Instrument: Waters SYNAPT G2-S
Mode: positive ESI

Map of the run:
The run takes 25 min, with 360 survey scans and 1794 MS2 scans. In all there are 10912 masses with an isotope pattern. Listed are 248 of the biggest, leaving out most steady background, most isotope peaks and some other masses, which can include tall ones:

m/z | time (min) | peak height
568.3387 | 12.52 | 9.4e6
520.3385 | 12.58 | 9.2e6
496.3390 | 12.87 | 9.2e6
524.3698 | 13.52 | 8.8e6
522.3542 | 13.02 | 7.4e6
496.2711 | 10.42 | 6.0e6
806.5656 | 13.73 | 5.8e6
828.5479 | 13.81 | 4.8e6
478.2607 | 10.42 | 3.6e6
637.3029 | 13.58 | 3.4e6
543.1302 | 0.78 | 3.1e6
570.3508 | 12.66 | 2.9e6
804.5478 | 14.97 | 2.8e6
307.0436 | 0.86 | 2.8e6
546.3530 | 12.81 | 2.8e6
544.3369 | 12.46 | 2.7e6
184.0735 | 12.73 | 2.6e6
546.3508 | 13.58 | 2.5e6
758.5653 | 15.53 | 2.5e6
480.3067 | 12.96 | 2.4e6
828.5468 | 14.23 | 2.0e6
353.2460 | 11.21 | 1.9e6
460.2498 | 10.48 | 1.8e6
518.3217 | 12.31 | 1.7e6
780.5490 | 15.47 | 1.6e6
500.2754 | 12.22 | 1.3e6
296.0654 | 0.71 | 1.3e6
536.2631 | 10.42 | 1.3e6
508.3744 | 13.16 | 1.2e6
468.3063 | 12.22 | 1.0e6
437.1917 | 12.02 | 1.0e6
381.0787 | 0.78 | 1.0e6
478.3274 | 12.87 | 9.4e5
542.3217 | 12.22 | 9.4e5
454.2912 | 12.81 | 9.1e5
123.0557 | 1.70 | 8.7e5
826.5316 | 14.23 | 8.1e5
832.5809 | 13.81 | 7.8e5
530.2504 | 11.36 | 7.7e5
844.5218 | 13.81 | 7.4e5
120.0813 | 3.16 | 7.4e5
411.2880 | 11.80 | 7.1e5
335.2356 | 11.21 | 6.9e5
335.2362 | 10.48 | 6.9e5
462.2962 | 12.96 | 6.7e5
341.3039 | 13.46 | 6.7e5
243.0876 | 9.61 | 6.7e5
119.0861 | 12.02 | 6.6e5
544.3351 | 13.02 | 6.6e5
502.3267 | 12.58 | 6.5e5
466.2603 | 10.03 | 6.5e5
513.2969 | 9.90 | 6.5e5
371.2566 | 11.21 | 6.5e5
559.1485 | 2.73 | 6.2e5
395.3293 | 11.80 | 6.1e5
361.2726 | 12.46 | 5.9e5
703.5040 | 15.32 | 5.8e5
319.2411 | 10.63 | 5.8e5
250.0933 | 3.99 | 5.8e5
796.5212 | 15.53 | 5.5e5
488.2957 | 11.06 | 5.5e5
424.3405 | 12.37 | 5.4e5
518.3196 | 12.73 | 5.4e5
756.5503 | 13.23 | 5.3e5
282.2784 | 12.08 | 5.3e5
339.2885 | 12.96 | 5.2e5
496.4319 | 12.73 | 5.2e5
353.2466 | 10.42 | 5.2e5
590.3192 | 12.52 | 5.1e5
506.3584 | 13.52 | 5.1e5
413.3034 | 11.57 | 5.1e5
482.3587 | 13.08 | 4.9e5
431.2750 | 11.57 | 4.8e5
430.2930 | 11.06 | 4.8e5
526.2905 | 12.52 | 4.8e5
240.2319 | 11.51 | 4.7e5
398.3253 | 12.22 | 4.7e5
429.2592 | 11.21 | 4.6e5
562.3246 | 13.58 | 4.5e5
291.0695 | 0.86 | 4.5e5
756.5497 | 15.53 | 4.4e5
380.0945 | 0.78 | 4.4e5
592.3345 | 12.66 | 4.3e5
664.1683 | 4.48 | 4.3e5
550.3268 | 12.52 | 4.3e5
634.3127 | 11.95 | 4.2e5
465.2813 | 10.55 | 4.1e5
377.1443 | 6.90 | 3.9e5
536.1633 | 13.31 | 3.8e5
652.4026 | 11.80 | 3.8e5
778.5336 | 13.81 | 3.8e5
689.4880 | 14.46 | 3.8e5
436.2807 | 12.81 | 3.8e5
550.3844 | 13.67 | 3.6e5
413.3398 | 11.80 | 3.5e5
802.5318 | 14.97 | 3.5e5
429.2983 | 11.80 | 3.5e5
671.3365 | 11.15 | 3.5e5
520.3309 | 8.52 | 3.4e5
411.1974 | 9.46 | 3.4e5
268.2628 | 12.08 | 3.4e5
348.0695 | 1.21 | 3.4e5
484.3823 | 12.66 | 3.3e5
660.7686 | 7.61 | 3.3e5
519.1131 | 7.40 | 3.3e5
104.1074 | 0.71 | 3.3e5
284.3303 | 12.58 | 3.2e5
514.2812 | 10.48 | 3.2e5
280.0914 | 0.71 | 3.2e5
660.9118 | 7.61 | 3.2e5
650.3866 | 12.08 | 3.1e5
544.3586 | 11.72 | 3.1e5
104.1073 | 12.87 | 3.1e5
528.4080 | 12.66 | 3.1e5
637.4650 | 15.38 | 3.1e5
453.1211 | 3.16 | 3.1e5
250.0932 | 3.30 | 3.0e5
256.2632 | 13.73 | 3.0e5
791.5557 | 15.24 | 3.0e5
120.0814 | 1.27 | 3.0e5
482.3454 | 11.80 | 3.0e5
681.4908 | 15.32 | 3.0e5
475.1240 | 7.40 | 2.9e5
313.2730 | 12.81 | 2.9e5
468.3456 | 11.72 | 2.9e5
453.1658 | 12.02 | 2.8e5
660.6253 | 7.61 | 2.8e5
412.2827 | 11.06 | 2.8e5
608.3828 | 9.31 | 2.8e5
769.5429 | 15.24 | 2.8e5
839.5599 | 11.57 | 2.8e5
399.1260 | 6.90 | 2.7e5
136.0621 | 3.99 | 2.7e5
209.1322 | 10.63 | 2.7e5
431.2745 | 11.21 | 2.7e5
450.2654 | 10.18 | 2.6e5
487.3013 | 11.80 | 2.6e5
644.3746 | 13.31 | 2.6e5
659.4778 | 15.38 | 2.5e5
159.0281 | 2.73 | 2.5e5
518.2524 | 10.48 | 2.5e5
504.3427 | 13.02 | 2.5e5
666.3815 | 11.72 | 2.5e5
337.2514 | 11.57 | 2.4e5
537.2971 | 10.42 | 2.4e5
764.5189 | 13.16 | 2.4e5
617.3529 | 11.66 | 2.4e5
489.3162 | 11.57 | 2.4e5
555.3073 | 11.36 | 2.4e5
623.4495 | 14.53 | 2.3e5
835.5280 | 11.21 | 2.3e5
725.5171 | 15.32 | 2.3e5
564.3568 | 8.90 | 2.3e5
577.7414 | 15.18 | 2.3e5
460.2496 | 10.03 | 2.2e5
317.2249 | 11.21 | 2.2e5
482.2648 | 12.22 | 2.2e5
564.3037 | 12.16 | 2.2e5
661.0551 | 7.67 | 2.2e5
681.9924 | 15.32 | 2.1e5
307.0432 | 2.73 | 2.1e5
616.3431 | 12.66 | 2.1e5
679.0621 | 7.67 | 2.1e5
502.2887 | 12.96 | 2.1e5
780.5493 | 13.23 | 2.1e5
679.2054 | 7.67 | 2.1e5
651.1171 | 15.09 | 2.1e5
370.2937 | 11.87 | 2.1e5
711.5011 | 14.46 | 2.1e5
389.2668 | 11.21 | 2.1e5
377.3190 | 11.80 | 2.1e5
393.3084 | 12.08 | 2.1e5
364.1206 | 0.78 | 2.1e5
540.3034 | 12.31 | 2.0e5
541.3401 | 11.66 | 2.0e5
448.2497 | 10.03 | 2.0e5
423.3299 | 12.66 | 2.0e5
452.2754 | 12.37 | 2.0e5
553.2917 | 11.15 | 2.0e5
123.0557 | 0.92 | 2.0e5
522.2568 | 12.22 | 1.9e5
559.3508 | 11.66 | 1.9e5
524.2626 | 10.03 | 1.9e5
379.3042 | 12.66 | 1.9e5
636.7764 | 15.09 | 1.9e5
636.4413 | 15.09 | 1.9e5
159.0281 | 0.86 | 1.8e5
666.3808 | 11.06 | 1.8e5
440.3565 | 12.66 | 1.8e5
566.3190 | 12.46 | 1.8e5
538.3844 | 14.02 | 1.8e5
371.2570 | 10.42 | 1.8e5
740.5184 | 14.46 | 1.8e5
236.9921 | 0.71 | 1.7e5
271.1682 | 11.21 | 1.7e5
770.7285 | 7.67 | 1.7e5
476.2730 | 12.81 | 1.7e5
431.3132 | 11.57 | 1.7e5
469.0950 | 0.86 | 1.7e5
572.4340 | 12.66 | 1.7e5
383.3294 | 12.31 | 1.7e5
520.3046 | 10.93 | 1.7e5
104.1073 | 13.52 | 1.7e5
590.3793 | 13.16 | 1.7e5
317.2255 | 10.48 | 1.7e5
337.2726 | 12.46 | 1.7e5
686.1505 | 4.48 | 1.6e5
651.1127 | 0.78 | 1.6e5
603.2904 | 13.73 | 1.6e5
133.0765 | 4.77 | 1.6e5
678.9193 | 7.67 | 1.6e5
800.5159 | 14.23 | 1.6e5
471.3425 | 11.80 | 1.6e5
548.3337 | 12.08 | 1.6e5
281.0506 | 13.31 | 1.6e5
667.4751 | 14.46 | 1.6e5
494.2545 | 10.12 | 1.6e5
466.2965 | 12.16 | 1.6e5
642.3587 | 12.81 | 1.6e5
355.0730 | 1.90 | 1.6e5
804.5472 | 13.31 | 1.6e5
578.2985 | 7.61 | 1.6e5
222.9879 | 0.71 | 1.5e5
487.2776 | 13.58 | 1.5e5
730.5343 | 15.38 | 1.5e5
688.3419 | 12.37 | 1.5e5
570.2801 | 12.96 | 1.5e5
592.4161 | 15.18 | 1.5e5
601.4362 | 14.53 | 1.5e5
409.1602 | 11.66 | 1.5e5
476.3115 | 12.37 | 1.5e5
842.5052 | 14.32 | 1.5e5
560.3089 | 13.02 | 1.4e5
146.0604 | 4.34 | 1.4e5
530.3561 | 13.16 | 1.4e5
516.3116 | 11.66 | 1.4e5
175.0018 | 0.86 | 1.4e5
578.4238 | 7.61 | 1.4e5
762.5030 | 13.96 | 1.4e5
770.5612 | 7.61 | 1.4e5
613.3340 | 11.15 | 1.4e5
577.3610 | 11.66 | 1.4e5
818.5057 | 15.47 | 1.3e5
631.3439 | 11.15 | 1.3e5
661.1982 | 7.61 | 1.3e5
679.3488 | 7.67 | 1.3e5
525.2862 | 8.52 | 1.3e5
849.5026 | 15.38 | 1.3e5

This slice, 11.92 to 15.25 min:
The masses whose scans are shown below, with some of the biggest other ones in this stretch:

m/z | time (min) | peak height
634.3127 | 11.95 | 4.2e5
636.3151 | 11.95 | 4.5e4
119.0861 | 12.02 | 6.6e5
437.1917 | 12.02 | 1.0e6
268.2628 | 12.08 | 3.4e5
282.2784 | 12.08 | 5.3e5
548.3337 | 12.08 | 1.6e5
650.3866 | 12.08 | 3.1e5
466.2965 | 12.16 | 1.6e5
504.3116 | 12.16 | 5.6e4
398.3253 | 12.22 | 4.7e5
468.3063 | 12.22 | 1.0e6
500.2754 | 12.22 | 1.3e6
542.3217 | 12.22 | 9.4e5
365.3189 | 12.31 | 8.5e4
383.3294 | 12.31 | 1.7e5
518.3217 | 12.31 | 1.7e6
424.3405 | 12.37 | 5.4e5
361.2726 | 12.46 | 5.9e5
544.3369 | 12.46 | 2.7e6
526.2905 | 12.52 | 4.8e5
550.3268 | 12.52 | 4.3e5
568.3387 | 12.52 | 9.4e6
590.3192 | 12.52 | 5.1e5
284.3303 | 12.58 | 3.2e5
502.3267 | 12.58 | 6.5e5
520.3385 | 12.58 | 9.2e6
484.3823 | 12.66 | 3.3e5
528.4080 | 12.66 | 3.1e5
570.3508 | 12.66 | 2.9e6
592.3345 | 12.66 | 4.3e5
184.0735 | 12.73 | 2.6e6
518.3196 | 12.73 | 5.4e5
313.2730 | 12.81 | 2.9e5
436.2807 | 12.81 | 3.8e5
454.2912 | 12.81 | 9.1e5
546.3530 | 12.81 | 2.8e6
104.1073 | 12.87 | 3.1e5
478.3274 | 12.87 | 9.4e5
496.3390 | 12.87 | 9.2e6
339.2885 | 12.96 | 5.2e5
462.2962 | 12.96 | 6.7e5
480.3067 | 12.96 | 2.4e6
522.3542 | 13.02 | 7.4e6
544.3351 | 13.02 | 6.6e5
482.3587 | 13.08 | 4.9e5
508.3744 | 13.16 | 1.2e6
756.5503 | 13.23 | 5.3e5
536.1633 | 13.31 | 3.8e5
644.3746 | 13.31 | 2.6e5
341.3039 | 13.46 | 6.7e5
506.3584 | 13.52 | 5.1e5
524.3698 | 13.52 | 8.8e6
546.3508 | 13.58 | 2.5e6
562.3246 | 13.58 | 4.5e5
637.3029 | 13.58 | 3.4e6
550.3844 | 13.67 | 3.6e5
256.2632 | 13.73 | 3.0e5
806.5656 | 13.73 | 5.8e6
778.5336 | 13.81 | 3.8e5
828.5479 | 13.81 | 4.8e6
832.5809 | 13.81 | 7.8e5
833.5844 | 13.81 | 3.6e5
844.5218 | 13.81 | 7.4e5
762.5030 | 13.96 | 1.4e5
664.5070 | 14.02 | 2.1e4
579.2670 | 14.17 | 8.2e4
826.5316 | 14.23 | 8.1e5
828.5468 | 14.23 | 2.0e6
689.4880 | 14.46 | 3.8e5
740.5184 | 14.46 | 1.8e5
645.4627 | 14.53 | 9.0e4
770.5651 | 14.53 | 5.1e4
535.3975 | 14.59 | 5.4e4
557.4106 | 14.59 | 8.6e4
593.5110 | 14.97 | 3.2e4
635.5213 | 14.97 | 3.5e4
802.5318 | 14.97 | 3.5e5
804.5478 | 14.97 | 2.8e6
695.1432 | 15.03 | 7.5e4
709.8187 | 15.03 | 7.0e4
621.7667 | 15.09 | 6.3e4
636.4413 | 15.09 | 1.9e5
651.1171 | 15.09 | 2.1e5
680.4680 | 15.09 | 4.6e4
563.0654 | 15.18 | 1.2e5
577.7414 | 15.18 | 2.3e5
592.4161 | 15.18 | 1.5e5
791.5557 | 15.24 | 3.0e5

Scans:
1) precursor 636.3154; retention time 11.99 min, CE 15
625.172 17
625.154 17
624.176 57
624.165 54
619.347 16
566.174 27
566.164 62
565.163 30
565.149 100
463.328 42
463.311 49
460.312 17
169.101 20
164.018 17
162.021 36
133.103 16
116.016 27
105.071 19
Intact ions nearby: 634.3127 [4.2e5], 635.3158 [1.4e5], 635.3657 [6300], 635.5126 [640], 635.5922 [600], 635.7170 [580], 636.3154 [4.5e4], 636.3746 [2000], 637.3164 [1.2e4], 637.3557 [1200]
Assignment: Small ions: 169.101 C13H13+. Formula: undetermined. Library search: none.

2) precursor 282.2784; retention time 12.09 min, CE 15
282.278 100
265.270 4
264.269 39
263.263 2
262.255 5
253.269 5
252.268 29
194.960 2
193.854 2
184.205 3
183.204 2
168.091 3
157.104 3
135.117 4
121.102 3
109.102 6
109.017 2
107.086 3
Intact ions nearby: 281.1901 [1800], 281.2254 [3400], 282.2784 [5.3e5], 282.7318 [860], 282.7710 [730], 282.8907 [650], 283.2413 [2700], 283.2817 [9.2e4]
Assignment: Composition C18H36NO+; not identified further.
Fragment ions:
  107.086 C8H11+
  109.102 C8H13+
  121.102 C9H13+
  135.117 C10H15+
  252.268 C17H34N+
  264.269 C18H34N+
  282.278 C18H36NO+ precursor

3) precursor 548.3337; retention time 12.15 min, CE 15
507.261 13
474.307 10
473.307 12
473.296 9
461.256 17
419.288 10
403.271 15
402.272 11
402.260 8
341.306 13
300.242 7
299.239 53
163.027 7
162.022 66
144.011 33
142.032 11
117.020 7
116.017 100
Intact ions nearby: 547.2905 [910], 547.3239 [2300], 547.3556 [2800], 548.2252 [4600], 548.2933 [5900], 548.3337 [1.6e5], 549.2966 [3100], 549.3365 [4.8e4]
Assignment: Neutral losses: C2H5NO2 to 473.307. Formula: undetermined. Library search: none.

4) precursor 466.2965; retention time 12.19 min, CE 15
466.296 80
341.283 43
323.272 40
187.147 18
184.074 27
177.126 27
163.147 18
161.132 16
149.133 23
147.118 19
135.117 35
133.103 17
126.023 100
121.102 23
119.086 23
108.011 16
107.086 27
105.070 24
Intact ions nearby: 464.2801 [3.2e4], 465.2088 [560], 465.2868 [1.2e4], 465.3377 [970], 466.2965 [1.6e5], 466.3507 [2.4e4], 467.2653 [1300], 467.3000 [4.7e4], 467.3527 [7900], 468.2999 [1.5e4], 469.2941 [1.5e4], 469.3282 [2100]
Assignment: Small ions: 161.132 C12H17+, 149.133 C11H17+, 147.118 C11H15+, 135.117 C10H15+, 121.102 C9H13+, 119.086 C9H11+, 107.086 C8H11+, 105.070 C8H9+. Formula: undetermined. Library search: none.

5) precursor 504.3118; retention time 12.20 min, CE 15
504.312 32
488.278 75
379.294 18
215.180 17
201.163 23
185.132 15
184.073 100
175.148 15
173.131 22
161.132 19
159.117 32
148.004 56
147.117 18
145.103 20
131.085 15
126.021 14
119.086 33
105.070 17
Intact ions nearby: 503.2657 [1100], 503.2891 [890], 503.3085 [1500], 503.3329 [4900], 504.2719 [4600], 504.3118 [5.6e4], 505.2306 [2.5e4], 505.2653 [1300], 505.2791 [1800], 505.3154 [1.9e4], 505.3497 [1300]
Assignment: Small ions: 159.117 C12H15+, 147.117 C11H15+, 131.085 C10H11+, 119.086 C9H11+, 105.070 C8H9+. Formula: undetermined. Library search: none.

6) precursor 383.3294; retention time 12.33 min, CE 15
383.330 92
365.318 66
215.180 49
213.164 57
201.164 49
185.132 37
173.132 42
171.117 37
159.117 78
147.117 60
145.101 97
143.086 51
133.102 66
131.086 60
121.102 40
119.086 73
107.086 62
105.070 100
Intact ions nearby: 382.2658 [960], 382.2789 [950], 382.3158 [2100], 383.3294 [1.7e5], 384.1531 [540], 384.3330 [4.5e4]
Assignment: Composition C27H43O+; not identified further.
Fragment ions:
  105.070 C8H9+
  107.086 C8H11+
  119.086 C9H11+
  121.102 C9H13+
  131.086 C10H11+
  133.102 C10H13+
  143.086 C11H11+
  145.101 C11H13+
  147.117 C11H15+
  159.117 C12H15+
  171.117 C13H15+
  173.132 C13H17+
  185.132 C14H17+
  201.164 C15H21+
  213.164 C16H21+
  215.180 C16H23+
  383.330 C27H43O+ precursor

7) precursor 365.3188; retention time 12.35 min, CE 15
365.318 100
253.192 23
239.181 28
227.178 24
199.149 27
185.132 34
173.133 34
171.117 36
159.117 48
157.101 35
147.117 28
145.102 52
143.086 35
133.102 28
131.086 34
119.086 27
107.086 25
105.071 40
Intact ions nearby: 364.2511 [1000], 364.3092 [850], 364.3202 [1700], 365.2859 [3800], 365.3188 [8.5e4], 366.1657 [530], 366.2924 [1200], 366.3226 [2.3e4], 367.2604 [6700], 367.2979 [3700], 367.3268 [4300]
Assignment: Candidate ion formulas, none certain: C27H41+, score 0.85. Under C27H41+: assigned product ions: 239.181 C18H23+, 199.149 C15H19+, 185.132 C14H17+, 173.133 C13H17+, 171.117 C13H15+, 159.117 C12H15+, 157.101 C12H13+, 147.117 C11H15+, 145.102 C11H13+, 143.086 C11H11+, 133.102 C10H13+, 131.086 C10H11+, 119.086 C9H11+, 107.086 C8H11+, 105.071 C8H9+. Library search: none.

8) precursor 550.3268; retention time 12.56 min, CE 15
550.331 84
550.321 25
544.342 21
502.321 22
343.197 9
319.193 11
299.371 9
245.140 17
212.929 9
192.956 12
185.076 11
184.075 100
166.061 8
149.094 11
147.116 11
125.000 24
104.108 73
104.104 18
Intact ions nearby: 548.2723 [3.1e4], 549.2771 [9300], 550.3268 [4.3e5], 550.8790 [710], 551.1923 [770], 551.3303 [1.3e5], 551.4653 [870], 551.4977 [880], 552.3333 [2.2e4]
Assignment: Composition C30H49NO6P+; not identified further. This ion alone may not settle the call.
Fragment ions:
  104.108 C5H14NO+
  125.000 C2H6O4P+
  147.116 C11H15+
  184.075 C5H15NO4P+
  550.331 C30H49NO6P+ precursor

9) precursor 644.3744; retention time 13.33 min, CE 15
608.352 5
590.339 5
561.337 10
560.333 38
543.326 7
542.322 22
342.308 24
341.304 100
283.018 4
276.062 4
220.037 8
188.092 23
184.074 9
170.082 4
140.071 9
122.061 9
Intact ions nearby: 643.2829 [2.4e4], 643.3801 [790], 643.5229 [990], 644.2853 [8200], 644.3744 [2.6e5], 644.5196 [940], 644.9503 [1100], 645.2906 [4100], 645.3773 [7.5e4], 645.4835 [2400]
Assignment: C29H59NO12P+; most likely C29H58NO12P as [M+H]+. No structure assigned.
Possible structures for C29H58NO12P [M+H]+ (probability):
  CCCCCCCCCCCCCCCCCC(=O)OCC(O)COP(=O)(O)OCCNCC1(O)OCC(O)C(O)C1O 0.32
  CCCCCCCCCCCCCCCCCC(=O)OC(CO)COP(=O)(O)OCCNCC1(O)OCC(O)C(O)C1O 0.17
  other 0.51
Fragment ions:
  122.061 C7H8NO+
  140.071 C7H10NO2+
  184.074 C5H15NO4P+
  188.092 C8H14NO4+
  220.037 C7H11NO5P+
  341.304 C21H41O3+

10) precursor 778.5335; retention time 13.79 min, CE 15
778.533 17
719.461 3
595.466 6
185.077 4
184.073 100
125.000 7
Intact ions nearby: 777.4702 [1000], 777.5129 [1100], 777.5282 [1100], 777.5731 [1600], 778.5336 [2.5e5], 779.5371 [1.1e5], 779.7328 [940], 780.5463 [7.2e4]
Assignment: C44H77NO8P+; most likely C44H76NO8P as [M+H]+. No structure assigned.
Fragment ions:
  125.000 C2H6O4P+
  184.073 C5H15NO4P+
  778.533 C44H77NO8P+ precursor

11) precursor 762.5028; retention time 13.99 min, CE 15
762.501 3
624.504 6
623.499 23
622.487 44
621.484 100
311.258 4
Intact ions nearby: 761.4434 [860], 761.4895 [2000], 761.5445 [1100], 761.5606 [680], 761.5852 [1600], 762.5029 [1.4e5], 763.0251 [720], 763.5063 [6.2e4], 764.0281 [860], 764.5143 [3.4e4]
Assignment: phosphatidylethanolamine; PE 38:7; C43H72NO8P; [M+H]+. Only the total of carbons and double bonds is known.

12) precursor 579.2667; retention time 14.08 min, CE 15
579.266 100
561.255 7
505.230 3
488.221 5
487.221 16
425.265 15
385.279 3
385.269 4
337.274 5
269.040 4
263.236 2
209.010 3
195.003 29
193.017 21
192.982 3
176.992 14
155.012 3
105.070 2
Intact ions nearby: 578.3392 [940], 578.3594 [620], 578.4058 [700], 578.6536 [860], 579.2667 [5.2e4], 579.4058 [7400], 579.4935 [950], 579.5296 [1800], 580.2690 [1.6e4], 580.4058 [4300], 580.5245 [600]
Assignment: Small ions: 105.070 C8H9+. Formula: undetermined. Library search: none.

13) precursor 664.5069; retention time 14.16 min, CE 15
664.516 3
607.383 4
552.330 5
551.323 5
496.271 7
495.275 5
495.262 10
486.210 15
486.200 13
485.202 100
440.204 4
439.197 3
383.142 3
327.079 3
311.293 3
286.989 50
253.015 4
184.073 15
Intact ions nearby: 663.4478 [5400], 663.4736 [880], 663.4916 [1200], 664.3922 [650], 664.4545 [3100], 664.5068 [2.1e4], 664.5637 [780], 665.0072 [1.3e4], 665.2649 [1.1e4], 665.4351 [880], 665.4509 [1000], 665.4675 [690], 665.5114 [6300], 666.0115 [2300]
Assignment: Likely multiply charged ion. This ion alone may not settle the call. The spectrum may be mixed.

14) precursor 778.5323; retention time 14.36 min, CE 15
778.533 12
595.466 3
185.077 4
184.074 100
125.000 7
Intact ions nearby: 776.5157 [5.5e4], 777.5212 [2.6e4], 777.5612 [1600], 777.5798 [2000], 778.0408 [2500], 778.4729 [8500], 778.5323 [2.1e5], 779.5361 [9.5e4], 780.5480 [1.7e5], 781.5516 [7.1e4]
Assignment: PC 36:6, C44H76NO8P, [M+H]+; phosphatidylcholine by its class-specific fragments.
Fragment ions:
  125.000 C2H6O4P+
  184.074 C5H15NO4P+
  778.533 C44H77NO8P+ precursor

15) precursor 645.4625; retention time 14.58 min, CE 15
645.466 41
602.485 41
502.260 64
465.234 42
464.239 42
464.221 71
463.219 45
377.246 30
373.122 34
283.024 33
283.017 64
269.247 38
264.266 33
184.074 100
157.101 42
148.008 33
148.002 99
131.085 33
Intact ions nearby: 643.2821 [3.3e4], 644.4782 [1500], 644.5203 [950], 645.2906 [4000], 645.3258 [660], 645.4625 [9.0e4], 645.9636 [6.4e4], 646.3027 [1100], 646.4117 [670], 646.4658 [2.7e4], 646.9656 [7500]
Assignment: Small ions: 157.101 C12H13+, 131.085 C10H11+. Formula: undetermined. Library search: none.

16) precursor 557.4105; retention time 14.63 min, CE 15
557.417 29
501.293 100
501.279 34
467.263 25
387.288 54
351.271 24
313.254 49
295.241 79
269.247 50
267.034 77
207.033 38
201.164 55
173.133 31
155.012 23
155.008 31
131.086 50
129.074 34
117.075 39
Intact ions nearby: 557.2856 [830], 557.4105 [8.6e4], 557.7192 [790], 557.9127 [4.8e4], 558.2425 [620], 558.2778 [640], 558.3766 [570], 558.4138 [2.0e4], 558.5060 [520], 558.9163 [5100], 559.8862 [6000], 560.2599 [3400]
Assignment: Small ions: 173.133 C13H17+, 131.086 C10H11+. Formula: undetermined. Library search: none.

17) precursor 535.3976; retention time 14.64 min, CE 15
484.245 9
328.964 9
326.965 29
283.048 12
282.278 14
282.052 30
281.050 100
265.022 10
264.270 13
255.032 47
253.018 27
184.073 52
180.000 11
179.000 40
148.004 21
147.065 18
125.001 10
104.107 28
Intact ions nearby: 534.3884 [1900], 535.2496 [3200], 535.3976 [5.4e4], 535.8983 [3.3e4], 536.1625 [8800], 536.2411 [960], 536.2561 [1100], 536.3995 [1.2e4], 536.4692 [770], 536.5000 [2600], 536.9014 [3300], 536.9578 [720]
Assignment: Small ions: 104.107 C5H14NO+. Commonly read as 104.107 (choline), though other structures fit. Formula: undetermined. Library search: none.

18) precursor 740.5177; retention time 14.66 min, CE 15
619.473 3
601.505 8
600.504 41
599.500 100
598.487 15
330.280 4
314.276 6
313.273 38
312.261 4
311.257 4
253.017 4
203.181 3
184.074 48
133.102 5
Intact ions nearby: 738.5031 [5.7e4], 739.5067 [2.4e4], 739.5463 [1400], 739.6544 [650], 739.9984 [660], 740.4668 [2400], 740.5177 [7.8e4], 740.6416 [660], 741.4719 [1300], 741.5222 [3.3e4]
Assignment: Composition C41H75NO8P+; not identified further.

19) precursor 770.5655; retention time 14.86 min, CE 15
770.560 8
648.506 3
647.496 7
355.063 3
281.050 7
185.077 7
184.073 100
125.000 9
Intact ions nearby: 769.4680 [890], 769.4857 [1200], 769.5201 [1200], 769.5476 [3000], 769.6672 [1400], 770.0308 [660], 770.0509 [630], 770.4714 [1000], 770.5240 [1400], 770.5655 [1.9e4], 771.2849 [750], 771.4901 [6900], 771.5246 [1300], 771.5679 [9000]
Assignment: Composition C43H81NO8P+; not identified further.
Fragment ions:
  125.000 C2H6O4P+
  184.073 C5H15NO4P+

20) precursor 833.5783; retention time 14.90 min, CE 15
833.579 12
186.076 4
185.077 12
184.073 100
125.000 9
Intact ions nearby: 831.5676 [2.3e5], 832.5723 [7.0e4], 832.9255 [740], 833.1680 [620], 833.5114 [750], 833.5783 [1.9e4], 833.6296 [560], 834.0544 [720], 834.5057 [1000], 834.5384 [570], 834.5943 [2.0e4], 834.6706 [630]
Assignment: Best ion formula, uncertain: C47H82N2O8P+.
Fragment ions:
  125.000 C2H6O4P+
  184.073 C5H15NO4P+
  833.579 C47H82N2O8P+ precursor

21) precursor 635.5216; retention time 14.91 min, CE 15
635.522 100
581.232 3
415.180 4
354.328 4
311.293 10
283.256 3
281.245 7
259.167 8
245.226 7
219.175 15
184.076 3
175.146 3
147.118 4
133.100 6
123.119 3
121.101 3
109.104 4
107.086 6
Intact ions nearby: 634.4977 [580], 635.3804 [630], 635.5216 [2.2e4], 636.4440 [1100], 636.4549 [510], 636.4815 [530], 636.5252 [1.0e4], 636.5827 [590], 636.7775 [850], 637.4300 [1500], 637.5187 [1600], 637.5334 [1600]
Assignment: Small ions: 121.101 C9H13+, 107.086 C8H11+. Formula: undetermined. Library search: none.

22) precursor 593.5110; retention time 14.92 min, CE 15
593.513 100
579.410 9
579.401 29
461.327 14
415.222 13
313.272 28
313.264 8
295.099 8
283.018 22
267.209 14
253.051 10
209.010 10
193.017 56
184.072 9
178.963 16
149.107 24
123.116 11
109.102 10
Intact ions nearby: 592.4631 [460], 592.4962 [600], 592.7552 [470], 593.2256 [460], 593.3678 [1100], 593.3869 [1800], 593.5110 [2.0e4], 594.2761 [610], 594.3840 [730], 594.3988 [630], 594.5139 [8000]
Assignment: Small ions: 149.107 C9H13N2+, 109.102 C8H13+. Formula: undetermined. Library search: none.

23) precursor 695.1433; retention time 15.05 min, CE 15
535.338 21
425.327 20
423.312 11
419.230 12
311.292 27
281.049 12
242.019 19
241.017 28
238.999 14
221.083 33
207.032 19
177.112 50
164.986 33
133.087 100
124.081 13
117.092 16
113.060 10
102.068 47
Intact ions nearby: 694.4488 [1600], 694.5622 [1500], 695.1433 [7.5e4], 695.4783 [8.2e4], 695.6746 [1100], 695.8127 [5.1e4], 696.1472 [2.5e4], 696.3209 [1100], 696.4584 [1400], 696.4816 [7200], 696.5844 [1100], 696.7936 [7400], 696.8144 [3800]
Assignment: Small ions: 133.087 C6H13O3+, 117.092 C6H13O2+. Commonly read as 133.087 (polyethylene glycol unit), though other structures fit. Formula: undetermined. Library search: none. The spectrum may be mixed.

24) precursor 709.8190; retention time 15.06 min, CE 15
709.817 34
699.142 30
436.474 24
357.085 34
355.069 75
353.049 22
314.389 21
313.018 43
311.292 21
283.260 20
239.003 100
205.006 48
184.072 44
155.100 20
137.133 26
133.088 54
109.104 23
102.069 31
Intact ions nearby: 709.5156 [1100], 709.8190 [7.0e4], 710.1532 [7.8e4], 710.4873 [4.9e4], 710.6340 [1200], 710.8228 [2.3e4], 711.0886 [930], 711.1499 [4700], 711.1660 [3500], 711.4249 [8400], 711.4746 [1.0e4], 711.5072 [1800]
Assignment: Small ions: 137.133 C10H17+. Formula: undetermined. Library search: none. The spectrum may be mixed.

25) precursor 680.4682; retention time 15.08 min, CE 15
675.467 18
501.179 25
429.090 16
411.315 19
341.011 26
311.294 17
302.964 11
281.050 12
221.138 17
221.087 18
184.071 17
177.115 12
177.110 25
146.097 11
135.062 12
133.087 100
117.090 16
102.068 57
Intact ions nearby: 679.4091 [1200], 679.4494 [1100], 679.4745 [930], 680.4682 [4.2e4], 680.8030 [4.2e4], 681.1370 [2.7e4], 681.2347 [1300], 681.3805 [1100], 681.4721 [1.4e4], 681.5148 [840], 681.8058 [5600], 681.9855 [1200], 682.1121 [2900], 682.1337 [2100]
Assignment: Small ions: 146.097 C10H12N+, 133.087 C6H13O3+. Commonly read as 133.087 (polyethylene glycol unit), though other structures fit. Formula: undetermined. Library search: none. The spectrum may be mixed.

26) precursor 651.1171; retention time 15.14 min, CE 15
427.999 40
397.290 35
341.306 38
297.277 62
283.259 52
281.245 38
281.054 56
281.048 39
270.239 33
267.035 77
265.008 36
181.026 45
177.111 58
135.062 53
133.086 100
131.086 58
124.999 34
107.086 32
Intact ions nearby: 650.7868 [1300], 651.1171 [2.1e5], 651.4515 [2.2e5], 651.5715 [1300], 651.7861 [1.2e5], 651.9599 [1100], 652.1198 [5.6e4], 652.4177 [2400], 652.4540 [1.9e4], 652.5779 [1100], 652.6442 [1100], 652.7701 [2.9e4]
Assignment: Small ions: 131.086 C10H11+, 107.086 C8H11+. Formula: undetermined. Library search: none. The spectrum may be mixed.

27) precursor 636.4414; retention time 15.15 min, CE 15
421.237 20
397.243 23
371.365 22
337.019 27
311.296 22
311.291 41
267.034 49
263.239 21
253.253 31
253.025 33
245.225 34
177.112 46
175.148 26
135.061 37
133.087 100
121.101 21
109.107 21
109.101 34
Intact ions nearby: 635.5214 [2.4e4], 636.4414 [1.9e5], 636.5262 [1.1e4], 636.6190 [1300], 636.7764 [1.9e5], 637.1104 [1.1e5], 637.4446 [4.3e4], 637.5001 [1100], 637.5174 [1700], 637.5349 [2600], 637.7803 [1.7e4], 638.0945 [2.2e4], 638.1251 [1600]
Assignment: Small ions: 133.087 C6H13O3+, 109.101 C8H13+. Commonly read as 133.087 (polyethylene glycol unit), though other structures fit. Formula: undetermined. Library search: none. The spectrum may be mixed.

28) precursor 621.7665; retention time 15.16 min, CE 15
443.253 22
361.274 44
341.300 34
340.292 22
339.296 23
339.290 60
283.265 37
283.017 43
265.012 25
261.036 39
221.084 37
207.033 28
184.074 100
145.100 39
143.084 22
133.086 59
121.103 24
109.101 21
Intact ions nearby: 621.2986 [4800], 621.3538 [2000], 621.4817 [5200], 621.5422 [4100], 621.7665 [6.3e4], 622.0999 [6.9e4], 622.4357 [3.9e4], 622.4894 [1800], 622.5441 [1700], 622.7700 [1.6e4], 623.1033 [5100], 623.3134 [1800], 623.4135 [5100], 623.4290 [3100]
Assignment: Small ions: 109.101 C8H13+. Formula: undetermined. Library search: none. The spectrum may be mixed.

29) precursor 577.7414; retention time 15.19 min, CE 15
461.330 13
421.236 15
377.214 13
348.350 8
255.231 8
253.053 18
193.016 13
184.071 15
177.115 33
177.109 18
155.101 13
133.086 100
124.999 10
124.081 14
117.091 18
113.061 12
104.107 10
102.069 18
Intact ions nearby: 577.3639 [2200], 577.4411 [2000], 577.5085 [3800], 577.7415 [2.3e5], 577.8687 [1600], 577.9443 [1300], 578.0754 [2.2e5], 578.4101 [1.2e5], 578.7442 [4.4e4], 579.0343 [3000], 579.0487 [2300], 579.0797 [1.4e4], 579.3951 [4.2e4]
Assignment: Small ions: 104.107 C5H14NO+. Formula: undetermined. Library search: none. The spectrum may be mixed.

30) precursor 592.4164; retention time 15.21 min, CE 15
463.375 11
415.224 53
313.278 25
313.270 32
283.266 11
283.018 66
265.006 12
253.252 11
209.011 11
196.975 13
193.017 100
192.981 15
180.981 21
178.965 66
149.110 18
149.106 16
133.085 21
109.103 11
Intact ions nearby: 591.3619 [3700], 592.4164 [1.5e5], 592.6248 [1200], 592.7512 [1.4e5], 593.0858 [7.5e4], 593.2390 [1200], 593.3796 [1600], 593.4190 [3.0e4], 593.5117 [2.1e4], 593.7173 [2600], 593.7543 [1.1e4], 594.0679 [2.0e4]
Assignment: Formula: undetermined. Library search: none. The spectrum may be mixed.

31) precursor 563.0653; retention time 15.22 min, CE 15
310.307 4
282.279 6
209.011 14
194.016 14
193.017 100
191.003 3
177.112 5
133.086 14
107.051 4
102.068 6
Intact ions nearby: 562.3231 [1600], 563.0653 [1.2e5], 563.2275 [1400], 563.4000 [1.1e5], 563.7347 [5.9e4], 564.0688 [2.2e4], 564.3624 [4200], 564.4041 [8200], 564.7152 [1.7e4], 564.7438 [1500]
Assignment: Formula: undetermined. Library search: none. The spectrum may be mixed.

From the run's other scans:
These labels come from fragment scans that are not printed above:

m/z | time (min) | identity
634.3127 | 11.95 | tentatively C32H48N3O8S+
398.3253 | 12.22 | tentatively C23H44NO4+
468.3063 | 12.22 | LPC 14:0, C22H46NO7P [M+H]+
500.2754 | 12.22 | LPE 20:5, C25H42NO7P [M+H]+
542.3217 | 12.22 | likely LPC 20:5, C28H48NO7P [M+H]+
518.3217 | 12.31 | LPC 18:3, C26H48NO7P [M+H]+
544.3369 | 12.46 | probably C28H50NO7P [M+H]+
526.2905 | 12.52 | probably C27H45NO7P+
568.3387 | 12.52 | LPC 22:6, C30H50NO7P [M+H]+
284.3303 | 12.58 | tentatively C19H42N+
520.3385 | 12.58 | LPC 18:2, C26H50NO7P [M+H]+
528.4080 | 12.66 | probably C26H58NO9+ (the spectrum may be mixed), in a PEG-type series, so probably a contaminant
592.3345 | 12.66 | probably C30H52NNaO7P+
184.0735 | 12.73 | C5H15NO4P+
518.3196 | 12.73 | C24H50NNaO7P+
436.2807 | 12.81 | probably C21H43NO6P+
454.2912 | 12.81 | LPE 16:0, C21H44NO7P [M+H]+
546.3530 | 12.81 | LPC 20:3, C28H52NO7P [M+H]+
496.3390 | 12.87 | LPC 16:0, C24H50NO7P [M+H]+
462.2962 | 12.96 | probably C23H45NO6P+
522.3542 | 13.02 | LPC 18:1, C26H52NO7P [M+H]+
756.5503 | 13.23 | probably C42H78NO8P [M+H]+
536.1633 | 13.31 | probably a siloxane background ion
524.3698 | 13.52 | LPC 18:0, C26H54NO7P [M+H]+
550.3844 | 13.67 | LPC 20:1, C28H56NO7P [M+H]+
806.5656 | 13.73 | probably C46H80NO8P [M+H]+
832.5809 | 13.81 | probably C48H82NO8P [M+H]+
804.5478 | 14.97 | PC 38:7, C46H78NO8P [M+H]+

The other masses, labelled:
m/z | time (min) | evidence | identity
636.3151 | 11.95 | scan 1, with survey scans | probably an isotope peak of 634.3127
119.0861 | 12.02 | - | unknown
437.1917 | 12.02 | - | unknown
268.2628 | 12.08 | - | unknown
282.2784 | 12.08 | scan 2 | C18H36NO+
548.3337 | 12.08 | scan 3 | unknown
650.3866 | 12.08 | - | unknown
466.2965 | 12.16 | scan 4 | unknown
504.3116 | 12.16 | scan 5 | unknown
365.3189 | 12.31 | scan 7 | unknown
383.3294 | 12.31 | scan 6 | C27H43O+
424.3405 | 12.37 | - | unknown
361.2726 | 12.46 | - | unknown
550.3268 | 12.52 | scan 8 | probably C30H49NO6P+
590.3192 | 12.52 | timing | probably [M+Na]+ of the molecule that gives 568.3387 (LPC 22:6)
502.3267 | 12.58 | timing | probably [M+H-H2O]+ of the molecule that gives 520.3385 (LPC 18:2)
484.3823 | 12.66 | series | likely a PEG-type polymer or detergent, in a series with steps of C2H4O
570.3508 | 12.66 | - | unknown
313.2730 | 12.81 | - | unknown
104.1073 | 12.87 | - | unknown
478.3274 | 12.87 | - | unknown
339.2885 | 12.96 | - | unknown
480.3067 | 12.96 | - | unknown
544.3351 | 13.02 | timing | probably [M+Na]+ of the molecule that gives 522.3542 (LPC 18:1)
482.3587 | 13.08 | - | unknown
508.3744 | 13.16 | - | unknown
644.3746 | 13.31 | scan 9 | probably C29H58NO12P [M+H]+
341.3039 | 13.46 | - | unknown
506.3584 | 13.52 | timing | probably [M+H-H2O]+ of the molecule that gives 524.3698 (LPC 18:0)
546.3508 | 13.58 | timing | probably [M+Na]+ of the molecule that gives 524.3698 (LPC 18:0)
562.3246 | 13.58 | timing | probably [M+K]+ of the molecule that gives 524.3698 (LPC 18:0)
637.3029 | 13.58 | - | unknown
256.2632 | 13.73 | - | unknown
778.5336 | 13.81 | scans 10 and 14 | PC 36:6, C44H76NO8P [M+H]+
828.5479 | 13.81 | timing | probably [M+Na]+ of the molecule that gives 806.5656 (C46H80NO8P)
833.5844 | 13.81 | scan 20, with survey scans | probably an isotope peak of 832.5809, and not the ion that its scan alone suggests
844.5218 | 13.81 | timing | probably [M+K]+ of the molecule that gives 806.5656 (C46H80NO8P)
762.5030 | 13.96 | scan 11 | PE 38:7, C43H72NO8P [M+H]+
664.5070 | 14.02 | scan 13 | probably a multiply charged ion
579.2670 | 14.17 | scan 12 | unknown
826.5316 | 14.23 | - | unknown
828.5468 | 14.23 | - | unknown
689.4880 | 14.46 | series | likely a PEG-type polymer or detergent, in a series with steps of C2H4O
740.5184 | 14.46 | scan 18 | probably C41H75NO8P+
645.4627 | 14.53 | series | likely a PEG-type polymer or detergent, in a series with steps of C2H4O
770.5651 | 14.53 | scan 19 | C43H81NO8P+
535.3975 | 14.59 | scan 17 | unknown
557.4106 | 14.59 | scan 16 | unknown
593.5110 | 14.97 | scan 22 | unknown
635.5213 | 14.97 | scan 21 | unknown
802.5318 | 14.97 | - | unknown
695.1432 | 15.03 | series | likely a PEG-type polymer or detergent, in a series with steps of C2H4O
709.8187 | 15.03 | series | likely a PEG-type polymer or detergent, in a series with steps of C2H4O
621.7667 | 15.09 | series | likely a PEG-type polymer or detergent, in a series with steps of C2H4O
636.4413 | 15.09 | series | likely a PEG-type polymer or detergent, in a series with steps of C2H4O
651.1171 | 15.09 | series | likely a PEG-type polymer or detergent, in a series with steps of C2H4O
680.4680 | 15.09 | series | likely a PEG-type polymer or detergent, in a series with steps of C2H4O
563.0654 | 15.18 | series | likely a PEG-type polymer or detergent, in a series with steps of C2H4O
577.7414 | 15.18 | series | likely a PEG-type polymer or detergent, in a series with steps of C2H4O
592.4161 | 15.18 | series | likely a PEG-type polymer or detergent, in a series with steps of C2H4O
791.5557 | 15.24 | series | likely a PEG-type polymer or detergent, in a series with steps of C2H4O

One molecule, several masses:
- At 12.52 min, 2 masses probably come from one molecule, LPC 22:6 (C30H50NO7P): 568.3387 [M+H]+ and 590.3192 [M+Na]+.
- At 12.58 min, 2 masses probably come from one molecule, LPC 18:2 (C26H50NO7P): 520.3385 [M+H]+ and 502.3267 [M+H-H2O]+.
- At 13.02 min, 2 masses probably come from one molecule, LPC 18:1 (C26H52NO7P): 522.3542 [M+H]+ and 544.3351 [M+Na]+.
- At 13.52 min, 4 masses probably come from one molecule, LPC 18:0 (C26H54NO7P): 524.3698 [M+H]+, 546.3508 [M+Na]+, 562.3246 [M+K]+ and 506.3584 [M+H-H2O]+.
- At 13.73 min, 3 masses probably come from one molecule, C46H80NO8P: 806.5656 [M+H]+, 828.5479 [M+Na]+ and 844.5218 [M+K]+.